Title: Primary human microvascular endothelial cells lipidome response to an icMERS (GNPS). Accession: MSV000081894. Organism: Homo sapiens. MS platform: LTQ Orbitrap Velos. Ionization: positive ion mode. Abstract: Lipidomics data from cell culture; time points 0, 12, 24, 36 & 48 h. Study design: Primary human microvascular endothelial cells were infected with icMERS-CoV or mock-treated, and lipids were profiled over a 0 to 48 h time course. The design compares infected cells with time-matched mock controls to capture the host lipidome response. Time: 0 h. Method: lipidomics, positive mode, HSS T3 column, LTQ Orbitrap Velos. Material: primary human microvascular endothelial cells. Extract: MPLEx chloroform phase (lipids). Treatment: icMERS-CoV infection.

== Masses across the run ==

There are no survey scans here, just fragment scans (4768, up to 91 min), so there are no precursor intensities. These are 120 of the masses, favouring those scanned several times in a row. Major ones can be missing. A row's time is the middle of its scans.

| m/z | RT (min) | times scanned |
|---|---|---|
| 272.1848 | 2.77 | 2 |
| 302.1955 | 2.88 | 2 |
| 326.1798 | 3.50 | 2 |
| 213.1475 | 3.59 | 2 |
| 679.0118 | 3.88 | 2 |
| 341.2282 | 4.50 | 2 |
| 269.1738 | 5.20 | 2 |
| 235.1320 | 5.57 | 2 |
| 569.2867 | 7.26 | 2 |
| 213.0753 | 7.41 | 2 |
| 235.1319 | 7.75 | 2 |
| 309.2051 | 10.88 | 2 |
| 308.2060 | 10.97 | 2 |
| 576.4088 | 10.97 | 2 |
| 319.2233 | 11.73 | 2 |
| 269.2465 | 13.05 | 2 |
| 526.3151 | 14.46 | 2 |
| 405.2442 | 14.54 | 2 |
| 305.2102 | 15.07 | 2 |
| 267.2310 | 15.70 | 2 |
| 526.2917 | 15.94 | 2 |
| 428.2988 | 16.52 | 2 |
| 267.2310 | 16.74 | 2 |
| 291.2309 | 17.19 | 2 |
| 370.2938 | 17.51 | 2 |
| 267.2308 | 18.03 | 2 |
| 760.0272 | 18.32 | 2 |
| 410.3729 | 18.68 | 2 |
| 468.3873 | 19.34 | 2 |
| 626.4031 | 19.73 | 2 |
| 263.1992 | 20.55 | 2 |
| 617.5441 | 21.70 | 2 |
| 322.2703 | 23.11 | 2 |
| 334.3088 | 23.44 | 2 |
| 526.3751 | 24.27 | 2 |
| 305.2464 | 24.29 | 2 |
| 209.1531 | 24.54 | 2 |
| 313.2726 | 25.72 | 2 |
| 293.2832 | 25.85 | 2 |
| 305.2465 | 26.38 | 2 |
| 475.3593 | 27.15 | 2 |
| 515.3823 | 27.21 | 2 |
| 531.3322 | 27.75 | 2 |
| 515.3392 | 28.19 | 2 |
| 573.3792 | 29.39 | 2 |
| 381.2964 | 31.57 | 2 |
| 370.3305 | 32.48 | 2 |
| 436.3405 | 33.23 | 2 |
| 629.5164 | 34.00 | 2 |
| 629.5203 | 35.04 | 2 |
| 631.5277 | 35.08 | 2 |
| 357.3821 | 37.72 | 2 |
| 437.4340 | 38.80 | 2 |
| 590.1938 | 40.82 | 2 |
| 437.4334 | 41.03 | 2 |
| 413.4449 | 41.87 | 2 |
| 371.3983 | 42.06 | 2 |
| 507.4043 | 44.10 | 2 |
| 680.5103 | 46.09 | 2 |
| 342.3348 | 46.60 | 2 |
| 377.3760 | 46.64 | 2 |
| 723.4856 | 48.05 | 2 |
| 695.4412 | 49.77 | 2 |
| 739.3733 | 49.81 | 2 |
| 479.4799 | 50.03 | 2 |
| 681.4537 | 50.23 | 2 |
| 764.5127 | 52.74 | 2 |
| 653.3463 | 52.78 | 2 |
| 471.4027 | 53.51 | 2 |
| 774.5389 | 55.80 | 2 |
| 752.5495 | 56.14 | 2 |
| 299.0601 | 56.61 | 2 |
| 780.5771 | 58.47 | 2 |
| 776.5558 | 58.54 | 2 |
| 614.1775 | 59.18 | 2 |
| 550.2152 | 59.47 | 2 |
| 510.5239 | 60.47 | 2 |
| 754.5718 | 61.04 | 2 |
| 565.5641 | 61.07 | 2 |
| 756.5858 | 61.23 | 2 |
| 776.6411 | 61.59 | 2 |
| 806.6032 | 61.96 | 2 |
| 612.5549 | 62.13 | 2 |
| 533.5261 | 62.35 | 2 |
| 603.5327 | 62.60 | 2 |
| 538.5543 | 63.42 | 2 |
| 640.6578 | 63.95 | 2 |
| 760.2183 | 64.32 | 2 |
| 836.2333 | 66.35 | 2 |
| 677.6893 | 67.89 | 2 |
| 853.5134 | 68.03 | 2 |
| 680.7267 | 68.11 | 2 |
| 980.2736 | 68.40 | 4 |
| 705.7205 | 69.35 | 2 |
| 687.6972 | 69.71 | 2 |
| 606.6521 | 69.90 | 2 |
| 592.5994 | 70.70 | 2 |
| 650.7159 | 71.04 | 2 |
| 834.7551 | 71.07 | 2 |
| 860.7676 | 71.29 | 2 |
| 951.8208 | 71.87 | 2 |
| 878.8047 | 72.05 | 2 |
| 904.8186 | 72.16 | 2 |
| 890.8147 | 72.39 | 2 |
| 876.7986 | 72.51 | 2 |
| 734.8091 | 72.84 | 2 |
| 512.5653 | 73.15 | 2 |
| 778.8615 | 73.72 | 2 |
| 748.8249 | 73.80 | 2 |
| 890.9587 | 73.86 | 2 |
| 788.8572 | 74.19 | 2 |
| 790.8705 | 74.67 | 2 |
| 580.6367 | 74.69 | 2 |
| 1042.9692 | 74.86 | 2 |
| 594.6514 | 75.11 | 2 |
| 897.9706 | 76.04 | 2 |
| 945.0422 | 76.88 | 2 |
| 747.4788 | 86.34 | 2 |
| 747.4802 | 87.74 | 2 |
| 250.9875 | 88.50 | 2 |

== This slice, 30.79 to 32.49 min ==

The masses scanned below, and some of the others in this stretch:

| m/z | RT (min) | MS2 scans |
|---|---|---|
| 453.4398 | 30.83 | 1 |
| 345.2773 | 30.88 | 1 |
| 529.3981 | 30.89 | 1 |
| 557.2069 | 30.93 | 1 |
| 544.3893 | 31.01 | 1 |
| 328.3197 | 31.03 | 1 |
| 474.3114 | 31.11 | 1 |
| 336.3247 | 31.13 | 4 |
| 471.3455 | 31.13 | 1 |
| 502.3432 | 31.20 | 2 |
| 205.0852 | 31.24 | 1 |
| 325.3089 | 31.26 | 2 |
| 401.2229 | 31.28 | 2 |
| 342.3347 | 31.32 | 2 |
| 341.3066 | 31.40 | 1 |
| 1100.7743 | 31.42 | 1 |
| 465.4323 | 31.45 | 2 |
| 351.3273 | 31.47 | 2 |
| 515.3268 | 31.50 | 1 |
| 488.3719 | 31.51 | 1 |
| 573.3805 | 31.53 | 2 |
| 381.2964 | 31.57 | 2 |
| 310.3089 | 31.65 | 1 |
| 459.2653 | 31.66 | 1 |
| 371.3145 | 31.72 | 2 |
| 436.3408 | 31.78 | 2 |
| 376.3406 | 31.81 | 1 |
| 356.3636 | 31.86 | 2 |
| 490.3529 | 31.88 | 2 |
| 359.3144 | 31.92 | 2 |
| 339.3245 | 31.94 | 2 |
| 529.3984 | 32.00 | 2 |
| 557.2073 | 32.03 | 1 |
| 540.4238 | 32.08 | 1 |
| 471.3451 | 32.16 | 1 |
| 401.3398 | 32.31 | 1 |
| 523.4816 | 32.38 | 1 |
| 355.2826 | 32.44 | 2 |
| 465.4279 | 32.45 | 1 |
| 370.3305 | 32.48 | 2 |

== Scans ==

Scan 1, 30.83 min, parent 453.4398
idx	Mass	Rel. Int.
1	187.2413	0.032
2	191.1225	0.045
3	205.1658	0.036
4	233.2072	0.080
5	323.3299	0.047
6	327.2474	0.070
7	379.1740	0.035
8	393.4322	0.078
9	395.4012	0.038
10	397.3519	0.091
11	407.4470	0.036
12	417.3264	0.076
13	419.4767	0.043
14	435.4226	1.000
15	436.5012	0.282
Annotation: The ion is C28H57N2O2+. This scan alone may not settle the call.

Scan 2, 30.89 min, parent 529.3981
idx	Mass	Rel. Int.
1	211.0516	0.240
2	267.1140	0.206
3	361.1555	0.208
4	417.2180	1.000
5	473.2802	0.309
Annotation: Best ion formula, uncertain: C32H53N2O4+. This ion alone may not settle the call. Much of the strong signal is not assigned to this ion.

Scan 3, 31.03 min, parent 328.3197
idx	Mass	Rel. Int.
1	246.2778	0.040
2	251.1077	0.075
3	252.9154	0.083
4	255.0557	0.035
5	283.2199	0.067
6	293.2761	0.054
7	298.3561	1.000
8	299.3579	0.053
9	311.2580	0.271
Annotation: The ion is C20H42NO2+.

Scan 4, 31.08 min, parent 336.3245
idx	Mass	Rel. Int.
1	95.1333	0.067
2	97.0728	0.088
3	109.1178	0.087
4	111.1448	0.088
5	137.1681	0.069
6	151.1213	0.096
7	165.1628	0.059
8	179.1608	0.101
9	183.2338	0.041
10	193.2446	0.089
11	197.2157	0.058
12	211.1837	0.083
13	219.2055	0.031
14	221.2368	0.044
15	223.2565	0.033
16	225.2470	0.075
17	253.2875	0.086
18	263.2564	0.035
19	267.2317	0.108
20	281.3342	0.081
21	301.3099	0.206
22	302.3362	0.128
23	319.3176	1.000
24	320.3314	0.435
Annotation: Best ion formula, uncertain: C22H42NO+. This scan alone may not settle the call. Much of the strong signal is not assigned to this ion.

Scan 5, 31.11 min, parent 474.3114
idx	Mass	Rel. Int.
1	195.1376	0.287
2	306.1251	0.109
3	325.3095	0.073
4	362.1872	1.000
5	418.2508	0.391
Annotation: Tentative formulas, best first: C28H45NO3P+ 0.23. Neutral losses: C4H8 to 418.2508.

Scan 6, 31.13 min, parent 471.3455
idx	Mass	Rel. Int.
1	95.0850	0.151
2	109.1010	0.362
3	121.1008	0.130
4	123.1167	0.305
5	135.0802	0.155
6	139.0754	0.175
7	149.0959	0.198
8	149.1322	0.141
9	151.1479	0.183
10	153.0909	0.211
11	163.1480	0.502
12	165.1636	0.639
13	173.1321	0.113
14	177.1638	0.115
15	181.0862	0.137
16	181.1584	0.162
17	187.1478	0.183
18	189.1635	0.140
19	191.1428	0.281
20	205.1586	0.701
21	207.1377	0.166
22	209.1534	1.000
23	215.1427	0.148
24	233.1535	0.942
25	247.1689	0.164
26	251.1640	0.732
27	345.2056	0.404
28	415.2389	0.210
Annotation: The ion is C30H47O4+. (p = 0.98).
Fragment ions:
  345.2056 C21H29O4+
  251.1640 C15H23O3+
  247.1689 C16H23O2+
  233.1535 C15H21O2+
  215.1427 C15H19O+
  209.1534 C13H21O2+
  207.1377 C13H19O2+
  205.1586 C14H21O+
  191.1428 C13H19O+
  189.1635 C14H21+
  187.1478 C14H19+
  181.1584 C12H21O+
  181.0862 C10H13O3+
  177.1638 C13H21+
  173.1321 C13H17+
  165.1636 C12H21+
  163.1480 C12H19+
  153.0909 C9H13O2+
  151.1479 C11H19+
  149.1322 C11H17+
  149.0959 C10H13O+
  139.0754 C8H11O2+
  135.0802 C9H11O+
  123.1167 C9H15+
  121.1008 C9H13+
  109.1010 C8H13+
  95.0850 C7H11+

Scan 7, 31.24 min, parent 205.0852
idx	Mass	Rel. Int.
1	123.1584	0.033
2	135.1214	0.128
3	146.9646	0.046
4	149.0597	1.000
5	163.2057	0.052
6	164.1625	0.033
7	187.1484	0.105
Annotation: Best ion formula, uncertain: C12H13O3+. (p = 0.83).
Fragment ions:
  149.0597 C9H9O2+ (C3H4O lost)

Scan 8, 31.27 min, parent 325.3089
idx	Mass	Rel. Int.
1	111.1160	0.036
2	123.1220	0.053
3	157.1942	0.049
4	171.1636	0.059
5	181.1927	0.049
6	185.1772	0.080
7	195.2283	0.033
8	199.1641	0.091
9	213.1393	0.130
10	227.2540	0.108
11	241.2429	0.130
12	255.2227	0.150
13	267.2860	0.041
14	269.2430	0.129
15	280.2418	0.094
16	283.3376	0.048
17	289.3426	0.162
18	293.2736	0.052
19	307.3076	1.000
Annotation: The ion is C21H41O2+. This scan alone may not settle the call. Much of the strong signal is not assigned to this ion.

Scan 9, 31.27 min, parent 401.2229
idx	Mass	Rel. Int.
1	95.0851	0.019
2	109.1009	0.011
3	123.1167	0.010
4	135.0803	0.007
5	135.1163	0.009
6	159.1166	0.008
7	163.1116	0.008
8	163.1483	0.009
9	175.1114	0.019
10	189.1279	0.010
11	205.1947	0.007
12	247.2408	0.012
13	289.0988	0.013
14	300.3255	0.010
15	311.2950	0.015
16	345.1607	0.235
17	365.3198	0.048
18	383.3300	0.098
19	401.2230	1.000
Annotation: Neutral losses: C4H8 to 345.1607. Small ions: 95.0851 C7H11+.

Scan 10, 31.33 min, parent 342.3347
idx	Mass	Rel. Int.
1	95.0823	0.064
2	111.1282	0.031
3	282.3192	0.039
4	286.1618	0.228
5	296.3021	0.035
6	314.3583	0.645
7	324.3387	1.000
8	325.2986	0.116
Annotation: Best ion formula, uncertain: C21H44NO2+. This scan alone may not settle the call.

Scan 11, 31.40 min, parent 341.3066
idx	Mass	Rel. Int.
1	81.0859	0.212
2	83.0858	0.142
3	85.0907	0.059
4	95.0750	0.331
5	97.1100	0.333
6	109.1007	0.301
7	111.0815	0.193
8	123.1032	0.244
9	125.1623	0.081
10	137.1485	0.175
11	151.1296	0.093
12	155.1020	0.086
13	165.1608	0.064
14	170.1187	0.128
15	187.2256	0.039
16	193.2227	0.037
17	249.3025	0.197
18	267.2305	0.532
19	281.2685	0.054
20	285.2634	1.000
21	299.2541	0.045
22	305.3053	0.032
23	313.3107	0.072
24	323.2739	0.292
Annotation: Small ions: 109.1007 C8H13+, 83.0858 C6H11+.

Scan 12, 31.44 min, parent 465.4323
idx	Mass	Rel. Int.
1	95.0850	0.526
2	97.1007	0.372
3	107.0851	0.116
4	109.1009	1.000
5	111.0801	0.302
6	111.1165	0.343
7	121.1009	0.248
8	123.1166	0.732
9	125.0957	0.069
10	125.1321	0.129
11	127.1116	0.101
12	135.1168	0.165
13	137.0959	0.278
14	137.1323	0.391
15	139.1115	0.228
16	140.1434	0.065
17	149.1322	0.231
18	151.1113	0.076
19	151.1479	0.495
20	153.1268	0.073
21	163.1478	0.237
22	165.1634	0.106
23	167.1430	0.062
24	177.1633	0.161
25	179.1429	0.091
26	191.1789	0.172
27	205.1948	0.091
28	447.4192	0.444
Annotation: Small ions: 167.1430 C11H19O+, 165.1634 C12H21+, 163.1478 C12H19+, 153.1268 C10H17O+, 151.1479 C11H19+, 151.1113 C10H15O+, 149.1322 C11H17+, 140.1434 C9H18N+, 139.1115 C9H15O+, 137.1323 C10H17+, 137.0959 C9H13O+, 135.1168 C10H15+, 127.1116 C8H15O+, 125.1321 C9H17+, 125.0957 C8H13O+, 123.1166 C9H15+, 121.1009 C9H13+, 111.1165 C8H15+, 111.0801 C7H11O+, 109.1009 C8H13+, 107.0851 C8H11+, 97.1007 C7H13+, 95.0850 C7H11+.

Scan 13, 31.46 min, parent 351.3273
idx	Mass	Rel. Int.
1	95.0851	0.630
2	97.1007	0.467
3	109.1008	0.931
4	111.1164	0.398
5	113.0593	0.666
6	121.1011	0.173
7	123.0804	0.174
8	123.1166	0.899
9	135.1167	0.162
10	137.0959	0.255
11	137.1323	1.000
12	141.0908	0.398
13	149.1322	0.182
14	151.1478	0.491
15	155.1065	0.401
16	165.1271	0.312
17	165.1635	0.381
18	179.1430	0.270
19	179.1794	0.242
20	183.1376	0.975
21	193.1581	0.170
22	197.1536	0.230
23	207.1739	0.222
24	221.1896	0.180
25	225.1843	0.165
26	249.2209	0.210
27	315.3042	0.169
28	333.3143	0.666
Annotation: Small ions: 165.1635 C12H21+, 165.1271 C11H17O+, 155.1065 C9H15O2+, 151.1478 C11H19+, 149.1322 C11H17+, 141.0908 C8H13O2+, 137.1323 C10H17+, 137.0959 C9H13O+, 135.1167 C10H15+, 123.1166 C9H15+, 123.0804 C8H11O+, 121.1011 C9H13+, 113.0593 C6H9O2+, 111.1164 C8H15+, 109.1008 C8H13+, 97.1007 C7H13+, 95.0851 C7H11+.

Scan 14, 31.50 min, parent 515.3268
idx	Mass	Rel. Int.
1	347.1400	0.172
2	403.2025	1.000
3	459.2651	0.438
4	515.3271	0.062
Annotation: Likely formula C31H47O4P ([M+H]+, ion C31H48O4P+). (p = 0.85).
Fragment ions:
  515.3271 C31H48O4P+ (precursor)
  459.2651 C27H40O4P+ (C4H8 lost)
  403.2025 C23H32O4P+
  347.1400 C19H24O4P+

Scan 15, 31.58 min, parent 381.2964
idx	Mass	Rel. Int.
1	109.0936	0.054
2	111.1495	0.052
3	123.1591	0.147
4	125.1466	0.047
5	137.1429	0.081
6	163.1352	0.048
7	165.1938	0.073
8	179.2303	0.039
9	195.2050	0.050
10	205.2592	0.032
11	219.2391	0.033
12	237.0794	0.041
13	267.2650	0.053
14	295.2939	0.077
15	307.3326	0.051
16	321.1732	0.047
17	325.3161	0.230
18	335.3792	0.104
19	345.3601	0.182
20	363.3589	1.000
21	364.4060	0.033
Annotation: Best ion formula, uncertain: C21H42NaO4+. This scan alone may not settle the call.

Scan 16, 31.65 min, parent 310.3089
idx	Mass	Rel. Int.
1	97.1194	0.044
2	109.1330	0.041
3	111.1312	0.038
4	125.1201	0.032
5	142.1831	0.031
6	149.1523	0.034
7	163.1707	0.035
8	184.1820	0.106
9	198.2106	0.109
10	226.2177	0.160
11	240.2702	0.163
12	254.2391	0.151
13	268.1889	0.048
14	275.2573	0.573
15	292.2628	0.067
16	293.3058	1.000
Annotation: Best ion formula, uncertain: C20H40NO+.

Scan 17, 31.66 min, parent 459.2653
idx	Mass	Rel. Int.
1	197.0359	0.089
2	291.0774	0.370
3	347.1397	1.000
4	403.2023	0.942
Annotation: Best ion formula, uncertain: C27H40O4P+. (p = 0.54).
Fragment ions:
  403.2023 C23H32O4P+ (C4H8 lost)
  347.1397 C19H24O4P+
  291.0774 C15H16O4P+
  197.0359 C9H10O3P+

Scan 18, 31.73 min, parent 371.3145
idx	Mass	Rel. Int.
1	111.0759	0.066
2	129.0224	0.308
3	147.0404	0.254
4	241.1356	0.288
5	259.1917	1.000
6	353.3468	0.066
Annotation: The ion is C22H43O4+. This scan alone may not settle the call.

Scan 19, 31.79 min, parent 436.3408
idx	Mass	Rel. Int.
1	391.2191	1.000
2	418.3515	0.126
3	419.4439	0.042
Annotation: Best ion formula, uncertain: C26H46NO4+. Much of the strong signal is not assigned to this ion.

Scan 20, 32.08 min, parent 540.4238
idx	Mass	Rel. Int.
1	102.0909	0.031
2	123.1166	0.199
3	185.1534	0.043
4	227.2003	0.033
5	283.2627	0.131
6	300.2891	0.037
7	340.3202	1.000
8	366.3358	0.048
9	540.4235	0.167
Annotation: The ion is C31H58NO6+. (p = 0.99). Likely class: Fatty Acyls.
Fragment ions:
  540.4235 C31H58NO6+ (precursor)
  366.3358 C23H44NO2+
  340.3202 C21H42NO2+
  283.2627 C18H35O2+
  185.1534 C11H21O2+
  123.1166 C9H15+

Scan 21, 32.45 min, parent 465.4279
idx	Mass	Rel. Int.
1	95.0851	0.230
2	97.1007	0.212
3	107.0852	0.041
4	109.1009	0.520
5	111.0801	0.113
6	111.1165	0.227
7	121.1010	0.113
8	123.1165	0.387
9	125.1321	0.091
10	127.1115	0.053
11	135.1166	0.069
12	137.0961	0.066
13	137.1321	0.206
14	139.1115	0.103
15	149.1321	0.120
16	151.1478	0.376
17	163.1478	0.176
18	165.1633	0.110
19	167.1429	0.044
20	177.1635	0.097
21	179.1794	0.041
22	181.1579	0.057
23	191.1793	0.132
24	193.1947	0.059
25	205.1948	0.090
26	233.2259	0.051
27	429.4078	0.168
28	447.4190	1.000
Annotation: The ion is C30H57O3+. (p = 0.97).
Fragment ions:
  447.4190 C30H55O2+ (H2O lost)
  429.4078 C30H53O+ (2 H2O lost)
  233.2259 C17H29+
  205.1948 C15H25+
  193.1947 C14H25+
  191.1793 C14H23+
  181.1579 C12H21O+
  179.1794 C13H23+
  177.1635 C13H21+
  167.1429 C11H19O+
  165.1633 C12H21+
  163.1478 C12H19+
  151.1478 C11H19+
  149.1321 C11H17+
  139.1115 C9H15O+
  137.1321 C10H17+
  137.0961 C9H13O+
  135.1166 C10H15+
  127.1115 C8H15O+
  125.1321 C9H17+
  123.1165 C9H15+
  121.1010 C9H13+
  111.1165 C8H15+
  111.0801 C7H11O+
  109.1009 C8H13+
  107.0852 C8H11+
  97.1007 C7H13+
  95.0851 C7H11+

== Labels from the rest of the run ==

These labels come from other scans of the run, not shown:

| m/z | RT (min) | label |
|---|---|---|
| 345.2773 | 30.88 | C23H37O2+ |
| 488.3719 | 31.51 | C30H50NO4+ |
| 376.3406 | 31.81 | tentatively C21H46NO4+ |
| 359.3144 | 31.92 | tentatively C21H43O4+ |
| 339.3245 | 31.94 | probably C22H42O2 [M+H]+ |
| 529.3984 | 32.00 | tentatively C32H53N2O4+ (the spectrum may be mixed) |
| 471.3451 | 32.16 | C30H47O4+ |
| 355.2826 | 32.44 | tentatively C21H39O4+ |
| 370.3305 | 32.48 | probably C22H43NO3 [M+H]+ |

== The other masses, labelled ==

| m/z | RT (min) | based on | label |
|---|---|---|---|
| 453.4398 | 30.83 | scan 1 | probably C28H57N2O2+ |
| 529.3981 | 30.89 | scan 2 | tentatively C32H53N2O4+ (the spectrum may be mixed) |
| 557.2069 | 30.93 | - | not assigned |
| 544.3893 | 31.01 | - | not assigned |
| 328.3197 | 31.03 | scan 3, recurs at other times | probably C20H42NO2+ (perhaps background, or a peak's tail) |
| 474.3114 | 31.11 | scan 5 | not assigned |
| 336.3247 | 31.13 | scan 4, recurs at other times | tentatively C22H42NO+ (the spectrum may be mixed) (perhaps background, or a peak's tail) |
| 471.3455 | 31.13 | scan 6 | C30H47O4+ |
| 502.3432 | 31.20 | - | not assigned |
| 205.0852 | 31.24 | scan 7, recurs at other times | tentatively C12H13O3+ (perhaps background, or a peak's tail) |
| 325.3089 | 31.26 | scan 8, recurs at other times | probably C21H41O2+ (the spectrum may be mixed) (perhaps background, or a peak's tail) |
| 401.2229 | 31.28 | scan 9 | not assigned |
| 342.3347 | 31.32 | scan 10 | tentatively C21H44NO2+ |
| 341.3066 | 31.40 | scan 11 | not assigned |
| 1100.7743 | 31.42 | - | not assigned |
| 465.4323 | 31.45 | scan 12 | not assigned |
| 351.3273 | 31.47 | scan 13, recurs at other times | not assigned (perhaps background, or a peak's tail) |
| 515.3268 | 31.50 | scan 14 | probably C31H47O4P [M+H]+ |
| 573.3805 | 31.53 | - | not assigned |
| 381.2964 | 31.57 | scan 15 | tentatively C21H42NaO4+ |
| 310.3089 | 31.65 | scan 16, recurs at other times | tentatively C20H40NO+ (perhaps background, or a peak's tail) |
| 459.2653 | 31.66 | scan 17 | tentatively C27H40O4P+ |
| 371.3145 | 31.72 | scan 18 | probably C22H43O4+ |
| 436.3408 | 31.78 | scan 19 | tentatively C26H46NO4+ (the spectrum may be mixed) |
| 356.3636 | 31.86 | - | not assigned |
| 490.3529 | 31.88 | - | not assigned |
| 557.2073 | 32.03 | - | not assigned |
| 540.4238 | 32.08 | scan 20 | C31H58NO6+ |
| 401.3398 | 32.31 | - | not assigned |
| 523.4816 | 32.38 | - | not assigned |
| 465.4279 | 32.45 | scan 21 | C30H57O3+ |